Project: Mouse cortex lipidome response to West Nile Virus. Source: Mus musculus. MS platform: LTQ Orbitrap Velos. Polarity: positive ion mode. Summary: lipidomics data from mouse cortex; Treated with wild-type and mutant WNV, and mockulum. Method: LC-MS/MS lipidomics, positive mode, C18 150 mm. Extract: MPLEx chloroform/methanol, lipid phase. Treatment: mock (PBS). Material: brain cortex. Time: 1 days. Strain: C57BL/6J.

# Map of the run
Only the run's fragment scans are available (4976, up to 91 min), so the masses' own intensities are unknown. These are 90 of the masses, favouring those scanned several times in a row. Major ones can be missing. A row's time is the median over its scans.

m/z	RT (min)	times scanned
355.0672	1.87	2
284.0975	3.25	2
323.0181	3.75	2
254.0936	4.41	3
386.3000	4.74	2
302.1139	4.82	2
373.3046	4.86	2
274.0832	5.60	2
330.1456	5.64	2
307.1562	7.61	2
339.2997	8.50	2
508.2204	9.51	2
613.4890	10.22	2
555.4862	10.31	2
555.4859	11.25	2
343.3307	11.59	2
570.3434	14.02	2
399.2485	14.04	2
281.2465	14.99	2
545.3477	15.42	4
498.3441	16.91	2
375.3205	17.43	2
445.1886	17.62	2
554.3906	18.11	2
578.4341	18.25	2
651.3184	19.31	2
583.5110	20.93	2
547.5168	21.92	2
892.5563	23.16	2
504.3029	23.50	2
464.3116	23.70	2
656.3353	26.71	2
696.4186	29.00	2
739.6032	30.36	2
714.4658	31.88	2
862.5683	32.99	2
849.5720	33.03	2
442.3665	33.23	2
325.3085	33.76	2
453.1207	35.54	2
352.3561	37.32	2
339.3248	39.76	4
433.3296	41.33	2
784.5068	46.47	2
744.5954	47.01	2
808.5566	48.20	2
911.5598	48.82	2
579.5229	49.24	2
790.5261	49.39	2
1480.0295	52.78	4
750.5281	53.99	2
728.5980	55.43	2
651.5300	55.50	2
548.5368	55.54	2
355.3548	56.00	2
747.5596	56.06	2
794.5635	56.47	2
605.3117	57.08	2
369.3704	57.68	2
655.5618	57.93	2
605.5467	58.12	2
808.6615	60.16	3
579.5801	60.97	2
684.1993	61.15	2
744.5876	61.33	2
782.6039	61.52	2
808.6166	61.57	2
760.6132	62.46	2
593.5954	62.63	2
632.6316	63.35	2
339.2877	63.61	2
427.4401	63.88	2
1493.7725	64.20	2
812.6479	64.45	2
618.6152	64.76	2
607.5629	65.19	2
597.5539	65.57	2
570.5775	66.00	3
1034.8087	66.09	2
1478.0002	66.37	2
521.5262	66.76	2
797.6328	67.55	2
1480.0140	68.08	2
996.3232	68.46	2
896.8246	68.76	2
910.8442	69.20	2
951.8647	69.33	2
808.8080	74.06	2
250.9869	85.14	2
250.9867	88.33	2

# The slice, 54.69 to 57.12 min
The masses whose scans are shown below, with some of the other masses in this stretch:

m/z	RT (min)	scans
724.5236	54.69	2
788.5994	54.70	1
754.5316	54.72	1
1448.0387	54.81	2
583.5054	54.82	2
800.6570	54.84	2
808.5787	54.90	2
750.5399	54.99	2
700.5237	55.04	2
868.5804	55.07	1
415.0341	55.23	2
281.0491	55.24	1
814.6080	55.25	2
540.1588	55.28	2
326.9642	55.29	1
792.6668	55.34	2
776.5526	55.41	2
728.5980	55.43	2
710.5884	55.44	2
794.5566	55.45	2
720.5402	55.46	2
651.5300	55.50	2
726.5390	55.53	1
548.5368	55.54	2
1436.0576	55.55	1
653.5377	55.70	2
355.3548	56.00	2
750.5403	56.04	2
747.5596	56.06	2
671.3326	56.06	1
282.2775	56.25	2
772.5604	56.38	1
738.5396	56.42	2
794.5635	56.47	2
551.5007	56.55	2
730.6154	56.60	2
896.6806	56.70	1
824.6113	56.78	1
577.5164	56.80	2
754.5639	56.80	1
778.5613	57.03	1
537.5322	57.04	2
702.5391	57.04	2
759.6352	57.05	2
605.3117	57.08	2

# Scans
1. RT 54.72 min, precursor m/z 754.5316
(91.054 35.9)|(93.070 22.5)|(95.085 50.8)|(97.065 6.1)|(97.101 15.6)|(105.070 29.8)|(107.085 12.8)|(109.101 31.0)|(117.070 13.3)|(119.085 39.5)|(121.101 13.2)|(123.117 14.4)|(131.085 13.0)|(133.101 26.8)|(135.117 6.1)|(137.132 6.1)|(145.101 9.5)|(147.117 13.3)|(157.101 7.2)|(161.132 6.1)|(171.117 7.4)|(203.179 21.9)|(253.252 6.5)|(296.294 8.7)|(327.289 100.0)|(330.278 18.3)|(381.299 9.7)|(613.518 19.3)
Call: Ion C42H77NO8P+, likely [M+H]+ of C42H76NO8P; structure open. Confidence 0.97. Likely class: Glycerophospholipids.
Assigned peaks:
m/z 91.054 C7H7+
m/z 93.070 C7H9+
m/z 95.085 C7H11+
m/z 97.065 C6H9O+
m/z 97.101 C7H13+
m/z 105.070 C8H9+
m/z 107.085 C8H11+
m/z 109.101 C8H13+
m/z 117.070 C9H9+
m/z 119.085 C9H11+
m/z 121.101 C9H13+
m/z 123.117 C9H15+
m/z 131.085 C10H11+
m/z 133.101 C10H13+
m/z 135.117 C10H15+
m/z 137.132 C10H17+
m/z 145.101 C11H13+
m/z 147.117 C11H15+
m/z 157.101 C12H13+
m/z 161.132 C12H17+
m/z 171.117 C13H15+
m/z 203.179 C15H23+
m/z 253.252 C17H33O+
m/z 296.294 C19H38NO+
m/z 327.289 C20H39O3+
m/z 330.278 C22H36NO+
m/z 381.299 C23H41O4+
m/z 613.518 C40H69O4+ loss of C2H8NO4P

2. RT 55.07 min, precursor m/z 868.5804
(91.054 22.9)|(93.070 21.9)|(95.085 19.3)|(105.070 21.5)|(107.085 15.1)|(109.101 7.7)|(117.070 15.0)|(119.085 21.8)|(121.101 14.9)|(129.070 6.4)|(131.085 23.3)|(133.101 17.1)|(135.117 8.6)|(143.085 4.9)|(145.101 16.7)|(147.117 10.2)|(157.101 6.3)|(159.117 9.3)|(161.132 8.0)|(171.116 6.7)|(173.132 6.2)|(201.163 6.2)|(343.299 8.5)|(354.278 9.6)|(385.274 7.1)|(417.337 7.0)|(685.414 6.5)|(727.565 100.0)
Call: Level 3: PE 46:10 | C51H82NO8P | [M+H]+.
Assigned peaks:
m/z 91.054 C7H7+
m/z 93.070 C7H9+
m/z 95.085 C7H11+
m/z 105.070 C8H9+
m/z 107.085 C8H11+
m/z 109.101 C8H13+
m/z 117.070 C9H9+
m/z 119.085 C9H11+
m/z 121.101 C9H13+
m/z 129.070 C10H9+
m/z 131.085 C10H11+
m/z 133.101 C10H13+
m/z 135.117 C10H15+
m/z 143.085 C11H11+
m/z 145.101 C11H13+
m/z 147.117 C11H15+
m/z 157.101 C12H13+
m/z 159.117 C12H15+
m/z 161.132 C12H17+
m/z 171.116 C13H15+
m/z 173.132 C13H17+
m/z 201.163 C15H21+
m/z 343.299 C24H39O+
m/z 354.278 C24H36NO+
m/z 385.274 C25H37O3+
m/z 417.337 C27H45O3+
m/z 727.565 C49H75O4+ loss of C2H8NO4P

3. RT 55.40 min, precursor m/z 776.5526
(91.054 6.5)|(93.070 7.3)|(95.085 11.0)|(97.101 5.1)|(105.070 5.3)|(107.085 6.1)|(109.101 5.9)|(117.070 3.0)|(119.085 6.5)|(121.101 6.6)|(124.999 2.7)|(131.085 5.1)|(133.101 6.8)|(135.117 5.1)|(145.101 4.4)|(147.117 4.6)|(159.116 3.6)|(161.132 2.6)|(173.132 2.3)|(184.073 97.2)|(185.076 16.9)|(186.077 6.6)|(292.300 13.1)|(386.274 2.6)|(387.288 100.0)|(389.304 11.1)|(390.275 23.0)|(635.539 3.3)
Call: Best ion formula, uncertain: C45H79NO7P+. A better scan would help confirm this. Confidence 0.71.
Assigned peaks:
m/z 91.054 C7H7+
m/z 93.070 C7H9+
m/z 95.085 C7H11+
m/z 97.101 C7H13+
m/z 105.070 C8H9+
m/z 107.085 C8H11+
m/z 109.101 C8H13+
m/z 119.085 C9H11+
m/z 121.101 C9H13+
m/z 131.085 C10H11+
m/z 133.101 C10H13+
m/z 135.117 C10H15+
m/z 145.101 C11H13+
m/z 147.117 C11H15+
m/z 184.073 C5H15NO4P+
m/z 292.300 C20H38N+
m/z 387.288 C25H39O3+
m/z 389.304 C25H41O3+
m/z 390.275 C20H41NO4P+

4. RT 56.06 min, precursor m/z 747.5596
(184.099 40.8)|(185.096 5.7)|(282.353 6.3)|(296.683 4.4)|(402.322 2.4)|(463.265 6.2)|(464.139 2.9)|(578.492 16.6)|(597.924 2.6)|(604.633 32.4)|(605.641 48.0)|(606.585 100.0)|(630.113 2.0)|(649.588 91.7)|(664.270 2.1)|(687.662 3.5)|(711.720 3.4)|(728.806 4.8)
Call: Best ion formula, uncertain: C40H80N2O8P+. A better scan would help confirm this.

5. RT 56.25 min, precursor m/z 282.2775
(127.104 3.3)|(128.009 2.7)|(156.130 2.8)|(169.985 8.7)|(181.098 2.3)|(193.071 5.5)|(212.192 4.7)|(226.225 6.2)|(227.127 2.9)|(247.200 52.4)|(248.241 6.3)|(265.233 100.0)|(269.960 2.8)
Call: Best ion formula, uncertain: C18H36NO+. A better scan would help confirm this. Some main peaks are unassigned, so the spectrum may be mixed.

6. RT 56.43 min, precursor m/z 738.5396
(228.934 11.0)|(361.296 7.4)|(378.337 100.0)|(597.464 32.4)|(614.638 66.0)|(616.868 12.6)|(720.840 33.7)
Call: Tentatively the lipid PC 34:3 (C42H78NO8P, [M+H-H2O]+). Confidence 0.61.
Assigned peaks:
m/z 378.337 C24H44NO2+
m/z 597.464 C35H66O5P+ loss of C7H11NO2

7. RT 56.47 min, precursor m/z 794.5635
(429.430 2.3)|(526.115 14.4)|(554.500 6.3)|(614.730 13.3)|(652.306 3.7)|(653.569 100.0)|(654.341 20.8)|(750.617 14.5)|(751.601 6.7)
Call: Best ion formula, uncertain: C43H82NNaO8P+.

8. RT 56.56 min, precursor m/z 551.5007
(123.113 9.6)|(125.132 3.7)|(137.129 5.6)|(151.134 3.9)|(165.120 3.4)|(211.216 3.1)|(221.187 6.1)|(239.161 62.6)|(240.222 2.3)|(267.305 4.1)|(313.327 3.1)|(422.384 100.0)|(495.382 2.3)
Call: Best ion formula, uncertain: C35H67O4+. A better scan would help confirm this.

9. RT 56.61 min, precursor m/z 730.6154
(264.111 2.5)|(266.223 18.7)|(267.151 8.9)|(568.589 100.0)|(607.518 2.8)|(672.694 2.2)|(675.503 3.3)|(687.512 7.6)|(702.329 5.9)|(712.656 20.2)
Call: The ion is C42H84NO8+. A better scan would help confirm this.

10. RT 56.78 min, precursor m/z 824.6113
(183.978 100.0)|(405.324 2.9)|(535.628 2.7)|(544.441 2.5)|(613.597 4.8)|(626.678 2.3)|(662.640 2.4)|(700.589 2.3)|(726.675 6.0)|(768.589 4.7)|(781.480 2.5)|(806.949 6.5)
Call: The ion is C47H87NO8P+. A better scan would help confirm this.

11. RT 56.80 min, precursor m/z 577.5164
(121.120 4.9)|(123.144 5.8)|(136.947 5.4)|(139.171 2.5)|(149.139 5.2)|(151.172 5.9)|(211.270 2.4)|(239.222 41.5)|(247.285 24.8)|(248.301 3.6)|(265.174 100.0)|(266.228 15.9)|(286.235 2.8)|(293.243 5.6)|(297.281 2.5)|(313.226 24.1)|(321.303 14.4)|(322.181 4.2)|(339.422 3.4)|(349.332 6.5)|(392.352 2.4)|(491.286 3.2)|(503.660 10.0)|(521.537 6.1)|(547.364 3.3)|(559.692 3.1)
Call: The ion is C37H69O4+. A better scan would help confirm this.

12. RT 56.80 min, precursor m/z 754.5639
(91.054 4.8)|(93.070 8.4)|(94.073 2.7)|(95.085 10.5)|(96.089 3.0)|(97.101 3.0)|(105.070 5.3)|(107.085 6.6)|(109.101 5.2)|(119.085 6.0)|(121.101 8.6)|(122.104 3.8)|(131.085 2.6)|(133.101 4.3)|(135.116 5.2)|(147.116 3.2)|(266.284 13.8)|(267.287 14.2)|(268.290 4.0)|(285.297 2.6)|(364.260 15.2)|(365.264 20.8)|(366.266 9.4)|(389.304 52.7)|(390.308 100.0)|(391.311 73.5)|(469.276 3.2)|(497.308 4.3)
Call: Low-mass fragments fit 135.116 C10H15+, 121.101 C9H13+, 119.085 C9H11+, 109.101 C8H13+, 107.085 C8H11+, 105.070 C8H9+, 95.085 C7H11+, 93.070 C7H9+.

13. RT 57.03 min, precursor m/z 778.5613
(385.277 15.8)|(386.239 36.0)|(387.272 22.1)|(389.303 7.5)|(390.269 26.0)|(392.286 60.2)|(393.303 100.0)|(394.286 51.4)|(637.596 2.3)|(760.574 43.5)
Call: Tentatively the lipid PE 40:5 (C45H80NO8P, [M+H-H2O]+). What was isolated is the M+2 isotope of that ion. Confidence 0.53.

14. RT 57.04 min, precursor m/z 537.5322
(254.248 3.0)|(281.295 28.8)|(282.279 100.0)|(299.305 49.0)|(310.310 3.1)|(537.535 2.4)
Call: Tentatively N-[2-(hexadecanoylamino)ethyl]hexadecanamide, CCCCCCCCCCCCCCCC(=O)NCCNC(=O)CCCCCCCCCCCCCCC or a related isomer (C34H68N2O2, [M+H]+). Confidence 0.57. Likely class: Fatty Acyls.
Assigned peaks:
m/z 281.295 C18H37N2+
m/z 282.279 C18H36NO+
m/z 299.305 C18H39N2O+
m/z 537.535 C34H69N2O2+ precursor

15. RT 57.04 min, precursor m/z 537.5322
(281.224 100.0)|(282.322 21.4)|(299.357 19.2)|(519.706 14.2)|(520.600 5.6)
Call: The ion is C34H69N2O2+. A better scan would help confirm this.

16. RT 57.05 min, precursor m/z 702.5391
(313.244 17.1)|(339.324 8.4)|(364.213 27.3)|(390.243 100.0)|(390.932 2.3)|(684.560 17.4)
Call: Best ion formula, uncertain: C39H77NO7P+. A better scan would help confirm this.

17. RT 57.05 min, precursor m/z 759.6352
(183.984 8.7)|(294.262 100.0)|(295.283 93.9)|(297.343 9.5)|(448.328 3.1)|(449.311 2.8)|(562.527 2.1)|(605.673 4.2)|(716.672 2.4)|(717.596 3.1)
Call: The ion is C43H88N2O6P+. A better scan would help confirm this. Some main peaks are unassigned, so the spectrum may be mixed.

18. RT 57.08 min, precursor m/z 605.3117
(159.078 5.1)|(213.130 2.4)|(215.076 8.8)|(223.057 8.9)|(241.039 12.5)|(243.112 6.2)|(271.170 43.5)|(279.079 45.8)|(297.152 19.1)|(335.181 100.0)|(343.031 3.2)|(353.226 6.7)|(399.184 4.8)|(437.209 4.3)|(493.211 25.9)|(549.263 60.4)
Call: The ion is C33H51O6P2+. A better scan would help confirm this.

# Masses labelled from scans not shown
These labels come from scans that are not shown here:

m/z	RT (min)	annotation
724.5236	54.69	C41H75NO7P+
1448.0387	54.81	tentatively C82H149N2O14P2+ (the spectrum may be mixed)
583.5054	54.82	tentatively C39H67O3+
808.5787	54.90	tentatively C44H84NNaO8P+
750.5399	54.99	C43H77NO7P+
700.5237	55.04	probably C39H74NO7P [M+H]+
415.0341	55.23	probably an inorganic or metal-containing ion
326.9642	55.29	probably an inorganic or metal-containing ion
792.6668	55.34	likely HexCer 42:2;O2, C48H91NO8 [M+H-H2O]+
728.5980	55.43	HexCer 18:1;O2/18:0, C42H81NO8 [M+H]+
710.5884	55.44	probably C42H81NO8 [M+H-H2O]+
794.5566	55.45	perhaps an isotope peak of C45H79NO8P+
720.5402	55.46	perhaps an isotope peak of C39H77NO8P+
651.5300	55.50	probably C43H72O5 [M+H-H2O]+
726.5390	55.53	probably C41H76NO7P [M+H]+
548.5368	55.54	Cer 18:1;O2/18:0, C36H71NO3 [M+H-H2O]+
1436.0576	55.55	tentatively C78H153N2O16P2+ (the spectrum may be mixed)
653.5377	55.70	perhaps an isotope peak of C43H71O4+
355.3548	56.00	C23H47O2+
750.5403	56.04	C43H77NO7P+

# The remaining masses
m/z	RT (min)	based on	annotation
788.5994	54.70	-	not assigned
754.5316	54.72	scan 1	probably C42H76NO8P [M+H]+
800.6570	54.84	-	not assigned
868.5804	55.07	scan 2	PE 46:10, C51H82NO8P [M+H]+
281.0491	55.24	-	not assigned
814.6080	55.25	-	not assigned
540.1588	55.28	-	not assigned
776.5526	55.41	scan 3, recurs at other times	tentatively C45H79NO7P+ (perhaps background, or a peak's tail)
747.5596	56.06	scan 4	tentatively C40H80N2O8P+
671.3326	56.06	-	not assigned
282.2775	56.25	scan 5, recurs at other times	tentatively C18H36NO+ (the spectrum may be mixed) (perhaps background, or a peak's tail)
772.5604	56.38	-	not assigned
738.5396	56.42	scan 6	tentatively PC 34:3, C42H78NO8P [M+H-H2O]+
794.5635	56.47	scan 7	tentatively C43H82NNaO8P+
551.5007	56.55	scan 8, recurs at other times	tentatively C35H67O4+ (perhaps background, or a peak's tail)
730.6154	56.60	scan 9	probably C42H84NO8+
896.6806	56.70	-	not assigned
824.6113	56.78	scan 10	probably C47H87NO8P+
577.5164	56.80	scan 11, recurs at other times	probably C37H69O4+ (perhaps background, or a peak's tail)
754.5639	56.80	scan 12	not assigned
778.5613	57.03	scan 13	perhaps an isotope peak of C45H79NO7P+
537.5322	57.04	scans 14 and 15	tentatively N-[2-(hexadecanoylamino)ethyl]hexadecanamide or an isomer, C34H68N2O2 [M+H]+, usually a lab contaminant
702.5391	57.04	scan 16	tentatively C39H77NO7P+
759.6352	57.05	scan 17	probably C43H88N2O6P+ (the spectrum may be mixed)
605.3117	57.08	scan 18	probably C33H51O6P2+